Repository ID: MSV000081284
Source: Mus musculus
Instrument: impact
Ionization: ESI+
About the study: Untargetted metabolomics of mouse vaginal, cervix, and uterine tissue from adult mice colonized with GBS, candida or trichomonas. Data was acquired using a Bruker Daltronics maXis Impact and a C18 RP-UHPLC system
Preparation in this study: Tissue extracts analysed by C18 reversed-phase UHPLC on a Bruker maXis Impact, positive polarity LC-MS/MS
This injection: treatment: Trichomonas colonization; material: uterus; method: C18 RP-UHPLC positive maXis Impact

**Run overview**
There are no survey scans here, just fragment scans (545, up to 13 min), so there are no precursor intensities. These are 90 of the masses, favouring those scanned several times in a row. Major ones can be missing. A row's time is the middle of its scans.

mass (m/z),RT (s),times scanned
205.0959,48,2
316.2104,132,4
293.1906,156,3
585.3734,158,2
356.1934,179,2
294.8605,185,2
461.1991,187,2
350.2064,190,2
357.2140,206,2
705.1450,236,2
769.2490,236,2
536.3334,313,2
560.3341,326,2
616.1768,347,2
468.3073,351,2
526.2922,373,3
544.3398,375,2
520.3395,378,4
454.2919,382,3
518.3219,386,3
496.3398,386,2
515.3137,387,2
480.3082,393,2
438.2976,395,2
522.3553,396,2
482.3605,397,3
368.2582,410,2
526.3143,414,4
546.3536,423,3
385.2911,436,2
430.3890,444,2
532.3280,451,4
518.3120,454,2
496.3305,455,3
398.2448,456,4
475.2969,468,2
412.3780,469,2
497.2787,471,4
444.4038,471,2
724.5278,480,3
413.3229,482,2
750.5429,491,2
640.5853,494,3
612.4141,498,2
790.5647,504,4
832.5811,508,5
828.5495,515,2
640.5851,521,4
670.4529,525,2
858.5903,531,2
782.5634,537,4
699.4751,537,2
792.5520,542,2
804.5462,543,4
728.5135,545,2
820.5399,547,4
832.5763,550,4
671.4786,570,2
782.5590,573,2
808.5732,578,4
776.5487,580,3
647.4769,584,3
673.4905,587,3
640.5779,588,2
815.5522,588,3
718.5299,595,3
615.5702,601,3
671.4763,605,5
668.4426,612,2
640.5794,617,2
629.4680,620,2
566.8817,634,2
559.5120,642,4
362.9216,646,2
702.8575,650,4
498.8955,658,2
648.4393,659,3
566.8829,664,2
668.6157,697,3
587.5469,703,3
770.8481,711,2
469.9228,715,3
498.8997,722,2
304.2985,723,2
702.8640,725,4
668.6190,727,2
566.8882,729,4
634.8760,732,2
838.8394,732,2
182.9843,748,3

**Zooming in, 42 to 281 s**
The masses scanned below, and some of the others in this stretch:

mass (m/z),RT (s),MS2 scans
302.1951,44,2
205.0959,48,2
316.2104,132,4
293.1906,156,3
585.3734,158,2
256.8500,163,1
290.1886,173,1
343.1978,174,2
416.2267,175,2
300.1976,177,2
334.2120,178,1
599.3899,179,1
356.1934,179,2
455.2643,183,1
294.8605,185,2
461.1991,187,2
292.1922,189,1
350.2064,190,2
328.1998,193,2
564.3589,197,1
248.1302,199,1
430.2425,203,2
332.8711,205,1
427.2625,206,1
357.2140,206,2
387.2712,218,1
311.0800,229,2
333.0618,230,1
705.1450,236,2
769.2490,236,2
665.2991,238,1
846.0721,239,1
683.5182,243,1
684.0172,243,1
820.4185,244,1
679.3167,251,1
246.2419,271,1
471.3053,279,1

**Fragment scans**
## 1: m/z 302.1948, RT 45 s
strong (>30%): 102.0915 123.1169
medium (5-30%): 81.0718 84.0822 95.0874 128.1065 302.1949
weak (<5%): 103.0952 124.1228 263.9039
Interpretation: Tentatively CC1(C)CC(OC(=O)CCC(=O)O)CC(C)(C)N1CCO (C15H27NO5, [M+H]+).
Assigned peaks:
  102.0915 = C5H12NO+
  123.1169 = C9H15+ loss of C6H13NO5
  128.1065 = C7H14NO+ loss of C8H14O4
  302.1949 = C15H28NO5+ (precursor)
Chance of each structure for C15H27NO5 [M+H]+:
  0.66 CC1(C)CC(OC(=O)CCC(=O)O)CC(C)(C)N1CCO
  0.05 CC1(C)CC(O)CC(C)(C)N1CCOC(=O)CCC(=O)O
  0.04 CCON1C(C)(C)CC(OC(=O)CCC(=O)O)CC1(C)C
  0.03 CC(O)N1C(C)(C)CC(OC(=O)CCC(=O)O)CC1(C)C
  0.22 other

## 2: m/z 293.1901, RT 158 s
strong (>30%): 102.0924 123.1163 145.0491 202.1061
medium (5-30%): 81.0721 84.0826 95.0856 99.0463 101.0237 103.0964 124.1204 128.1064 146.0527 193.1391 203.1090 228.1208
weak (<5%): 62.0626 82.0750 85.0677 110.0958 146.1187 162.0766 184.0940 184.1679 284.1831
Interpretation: Fragments with one fitting formula: 123.1163 C9H15+, 102.0924 C5H12NO+, 95.0856 C7H11+.

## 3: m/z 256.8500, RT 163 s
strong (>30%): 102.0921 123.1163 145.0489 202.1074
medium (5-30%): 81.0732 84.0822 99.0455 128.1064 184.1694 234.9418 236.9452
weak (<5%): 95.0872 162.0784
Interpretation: No confident match or formula.

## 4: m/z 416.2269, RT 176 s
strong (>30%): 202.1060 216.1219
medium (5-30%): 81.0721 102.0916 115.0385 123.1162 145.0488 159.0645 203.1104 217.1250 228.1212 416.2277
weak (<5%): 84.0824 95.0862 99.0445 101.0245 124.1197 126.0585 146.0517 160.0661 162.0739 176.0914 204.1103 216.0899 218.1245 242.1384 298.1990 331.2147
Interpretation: Likely formula C20H33NO8 ([M+H]+, ion C20H34NO8+).
Assigned peaks:
  99.0445 = C5H7O2+
  102.0916 = C5H12NO+
  115.0385 = C5H7O3+
  123.1162 = C9H15+
  145.0488 = C6H9O4+
  159.0645 = C7H11O4+
  176.0914 = C7H14NO4+
  216.1219 = C10H18NO4+
  242.1384 = C12H20NO4+ loss of C8H14O4
  416.2277 = C20H34NO8+ (precursor)

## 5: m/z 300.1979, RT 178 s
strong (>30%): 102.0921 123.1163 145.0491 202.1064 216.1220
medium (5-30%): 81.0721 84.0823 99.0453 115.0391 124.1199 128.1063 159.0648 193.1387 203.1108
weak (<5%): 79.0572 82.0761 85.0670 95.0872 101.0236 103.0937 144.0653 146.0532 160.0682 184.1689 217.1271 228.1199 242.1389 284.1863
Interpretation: Reads as magnesium adduct ion (MgC12H31NO4Na+).

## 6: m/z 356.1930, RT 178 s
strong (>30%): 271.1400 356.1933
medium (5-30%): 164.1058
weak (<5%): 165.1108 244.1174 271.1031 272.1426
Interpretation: Ion formula C18H27N3NaO3+; adduct and structure open. This ion alone may not settle the call.

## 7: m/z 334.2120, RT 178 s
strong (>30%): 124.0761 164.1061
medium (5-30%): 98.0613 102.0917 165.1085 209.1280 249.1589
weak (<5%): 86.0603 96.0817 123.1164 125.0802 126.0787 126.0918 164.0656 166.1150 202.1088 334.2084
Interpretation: Likely formula C18H27N3O3 ([M+H]+, ion C18H28N3O3+).
Assigned peaks:
  98.0613 = C5H8NO+
  102.0917 = C5H12NO+
  123.1164 = C9H15+
  124.0761 = C7H10NO+
  164.1061 = C10H14NO+ loss of C8H14N2O2
  209.1280 = C11H17N2O2+ loss of C7H11NO
  249.1589 = C14H21N2O2+ loss of C4H7NO
Chance of each structure for C18H27N3O3 [M+H]+:
  0.07 O=C1CCCN1C=CCC(CCN1CCCC1=O)N1CCCC1=O (in silico)
  0.03 O=C1CCCN1C1CC(N2CCCC2=O)CC(N2CCCC2=O)C1 (in silico)
  0.90 other

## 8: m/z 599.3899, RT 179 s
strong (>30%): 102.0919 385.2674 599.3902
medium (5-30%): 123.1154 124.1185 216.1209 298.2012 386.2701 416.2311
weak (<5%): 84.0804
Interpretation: Fragments with one fitting formula: 102.0919 C5H12NO+, 84.0804 C5H10N+.

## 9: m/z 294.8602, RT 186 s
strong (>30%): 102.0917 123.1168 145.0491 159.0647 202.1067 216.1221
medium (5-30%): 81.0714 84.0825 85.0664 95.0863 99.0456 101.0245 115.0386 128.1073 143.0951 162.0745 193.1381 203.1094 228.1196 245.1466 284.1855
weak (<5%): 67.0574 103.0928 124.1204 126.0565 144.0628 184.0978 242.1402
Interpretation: Unassigned.

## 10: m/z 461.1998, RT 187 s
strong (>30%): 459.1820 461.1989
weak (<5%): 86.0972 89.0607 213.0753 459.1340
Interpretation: Fragments with one fitting formula: 89.0607 C4H9O2+, 86.0972 C5H12N+.

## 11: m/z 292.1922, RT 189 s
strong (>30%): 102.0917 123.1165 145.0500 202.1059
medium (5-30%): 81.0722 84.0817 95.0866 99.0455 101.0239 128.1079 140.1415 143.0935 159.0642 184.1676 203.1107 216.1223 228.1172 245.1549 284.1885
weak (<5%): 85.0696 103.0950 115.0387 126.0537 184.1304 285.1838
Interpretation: Fragments with one fitting formula: 128.1079 C7H14NO+, 123.1165 C9H15+, 101.0239 C4H5O3+, 95.0866 C7H11+, 84.0817 C5H10N+.

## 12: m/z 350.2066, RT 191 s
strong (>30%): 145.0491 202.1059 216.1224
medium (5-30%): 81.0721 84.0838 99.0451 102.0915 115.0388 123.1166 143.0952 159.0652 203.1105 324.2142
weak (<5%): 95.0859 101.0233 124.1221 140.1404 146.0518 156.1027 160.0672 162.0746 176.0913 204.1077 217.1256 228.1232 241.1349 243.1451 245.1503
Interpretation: Likely formula C18H27N3O4 ([M+H]+, ion C18H28N3O4+). A better scan would help confirm this.
Assigned peaks:
  99.0451 = C5H7O2+
  101.0233 = C4H5O3+
  102.0915 = C5H12NO+
  115.0388 = C5H7O3+
  123.1166 = C9H15+
  145.0491 = C6H9O4+
  159.0652 = C7H11O4+ loss of C11H17N3
  216.1224 = C10H18NO4+ loss of C8H10N2
  228.1232 = C11H18NO4+ loss of C7H10N2
Chance of each structure for C18H27N3O4 [M+H]+:
  0.06 Leu-Ala-Phe, CC(C)CC(N)C(=O)NC(C)C(=O)NC(Cc1ccccc1)C(=O)O
  0.06 Phe-Ala-Ile, CCC(C)C(NC(=O)C(C)NC(=O)C(N)Cc1ccccc1)C(=O)O
  0.04 Phe-Ile-Ala, CCC(C)C(NC(=O)C(N)Cc1ccccc1)C(=O)NC(C)C(=O)O
  0.04 Ala-Phe-Leu, CC(C)CC(NC(=O)C(Cc1ccccc1)NC(=O)C(C)N)C(=O)O
  0.04 Phe-Leu-Ala, CC(C)CC(NC(=O)C(N)Cc1ccccc1)C(=O)NC(C)C(=O)O
  0.76 other

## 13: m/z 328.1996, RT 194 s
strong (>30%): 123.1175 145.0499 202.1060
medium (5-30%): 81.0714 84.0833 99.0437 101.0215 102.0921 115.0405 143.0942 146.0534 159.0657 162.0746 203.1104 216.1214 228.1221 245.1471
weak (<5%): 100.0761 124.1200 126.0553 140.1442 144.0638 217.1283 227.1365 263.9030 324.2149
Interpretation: Fragments with one fitting formula: 123.1175 C9H15+, 102.0921 C5H12NO+.

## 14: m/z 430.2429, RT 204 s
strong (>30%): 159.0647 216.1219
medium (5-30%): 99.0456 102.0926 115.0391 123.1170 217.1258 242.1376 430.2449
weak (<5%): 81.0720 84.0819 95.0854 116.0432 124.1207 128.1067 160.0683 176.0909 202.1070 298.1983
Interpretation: Likely COC(=O)CCC(=O)OCCN1C(C)(C)CC(OC(=O)CCC(=O)OC)CC1(C)C (C21H35NO8, [M+H]+). Class: Carboxylic acids and derivatives.
Assigned peaks:
  102.0926 = C5H12NO+
  115.0391 = C5H7O3+ (piece *C(=O)CCC(=O)OC)
  123.1170 = C9H15+
  159.0647 = C7H11O4+ (piece *CCOC(=O)CCC(=O)OC)
  216.1219 = C10H18NO4+
  242.1376 = C12H20NO4+ loss of C9H16O4
  430.2449 = C21H36NO8+ (precursor)
Chance of each structure for C21H35NO8 [M+H]+:
  0.78 COC(=O)CCC(=O)OCCN1C(C)(C)CC(OC(=O)CCC(=O)OC)CC1(C)C
  0.22 other

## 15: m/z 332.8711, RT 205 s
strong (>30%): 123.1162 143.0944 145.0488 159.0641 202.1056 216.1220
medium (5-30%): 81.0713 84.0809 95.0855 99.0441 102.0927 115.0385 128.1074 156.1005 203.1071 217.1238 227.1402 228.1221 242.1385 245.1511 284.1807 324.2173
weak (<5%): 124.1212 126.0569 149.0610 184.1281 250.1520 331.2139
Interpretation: Fragments with one fitting formula: 115.0385 C5H7O3+, 95.0855 C7H11+, 84.0809 C5H10N+.

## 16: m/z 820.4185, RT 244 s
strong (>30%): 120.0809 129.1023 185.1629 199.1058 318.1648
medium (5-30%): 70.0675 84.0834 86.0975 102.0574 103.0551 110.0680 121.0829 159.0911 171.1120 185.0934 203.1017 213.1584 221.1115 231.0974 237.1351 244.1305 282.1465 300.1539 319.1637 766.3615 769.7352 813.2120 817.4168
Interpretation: Fragments with one fitting formula: 120.0809 C8H10N+, 103.0551 C8H7+, 86.0975 C5H12N+.

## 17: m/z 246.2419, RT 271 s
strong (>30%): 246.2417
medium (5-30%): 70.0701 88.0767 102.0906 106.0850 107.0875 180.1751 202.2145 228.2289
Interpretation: Ion formula C14H32NO2+; adduct and structure open. A better scan would help confirm this.

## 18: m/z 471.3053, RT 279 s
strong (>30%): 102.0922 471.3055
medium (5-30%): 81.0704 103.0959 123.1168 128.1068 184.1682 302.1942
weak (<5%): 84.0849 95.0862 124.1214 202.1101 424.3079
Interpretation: Likely formula C24H42N2O7 ([M+H]+, ion C24H43N2O7+).
Assigned peaks:
  81.0704 = C6H9+
  102.0922 = C5H12NO+
  123.1168 = C9H15+
  128.1068 = C7H14NO+
  471.3055 = C24H43N2O7+ (precursor)

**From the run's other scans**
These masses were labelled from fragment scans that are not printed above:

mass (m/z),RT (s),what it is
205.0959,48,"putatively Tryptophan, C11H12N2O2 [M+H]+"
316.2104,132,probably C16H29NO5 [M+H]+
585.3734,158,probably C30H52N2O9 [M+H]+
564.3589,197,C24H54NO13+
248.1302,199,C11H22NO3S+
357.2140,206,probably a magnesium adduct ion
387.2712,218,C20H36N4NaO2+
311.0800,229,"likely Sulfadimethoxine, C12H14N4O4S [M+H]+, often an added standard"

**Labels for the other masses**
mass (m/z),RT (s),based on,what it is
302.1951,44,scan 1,"tentatively CC1(C)CC(OC(=O)CCC(=O)O)CC(C)(C)N1CCO, C15H27NO5 [M+H]+, usually a lab contaminant"
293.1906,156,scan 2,unlabelled
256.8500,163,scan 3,unlabelled
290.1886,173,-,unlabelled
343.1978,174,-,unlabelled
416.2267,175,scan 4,probably C20H33NO8 [M+H]+
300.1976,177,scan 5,probably a magnesium adduct ion
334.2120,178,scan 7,probably C18H27N3O3 [M+H]+
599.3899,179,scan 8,unlabelled
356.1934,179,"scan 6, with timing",probably [M+Na]+ of the molecule that gives 334.2120 (C18H27N3O3)
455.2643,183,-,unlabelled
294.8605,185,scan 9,unlabelled
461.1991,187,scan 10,unlabelled
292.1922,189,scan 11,unlabelled
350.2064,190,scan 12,probably C18H27N3O4 [M+H]+
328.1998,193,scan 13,unlabelled
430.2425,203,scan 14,"likely COC(=O)CCC(=O)OCCN1C(C)(C)CC(OC(=O)CCC(=O)OC)CC1(C)C, C21H35NO8 [M+H]+, usually a lab contaminant"
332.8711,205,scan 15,unlabelled
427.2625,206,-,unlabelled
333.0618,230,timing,"probably [M+Na]+ of the molecule that gives 311.0800 (likely Sulfadimethoxine), often an added standard"
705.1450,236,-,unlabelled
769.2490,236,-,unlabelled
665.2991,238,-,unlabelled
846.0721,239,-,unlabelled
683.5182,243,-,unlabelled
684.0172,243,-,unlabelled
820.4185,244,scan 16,unlabelled
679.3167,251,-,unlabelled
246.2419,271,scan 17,probably C14H32NO2+
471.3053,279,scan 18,probably C24H42N2O7 [M+H]+

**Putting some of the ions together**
- At 178 s, 2 masses probably come from one molecule, C18H27N3O3: 334.2120 [M+H]+ and 356.1934 [M+Na]+.
- At 229 s, 2 masses probably come from one molecule, likely Sulfadimethoxine (C12H14N4O4S), often an added standard: 311.0800 [M+H]+ and 333.0618 [M+Na]+.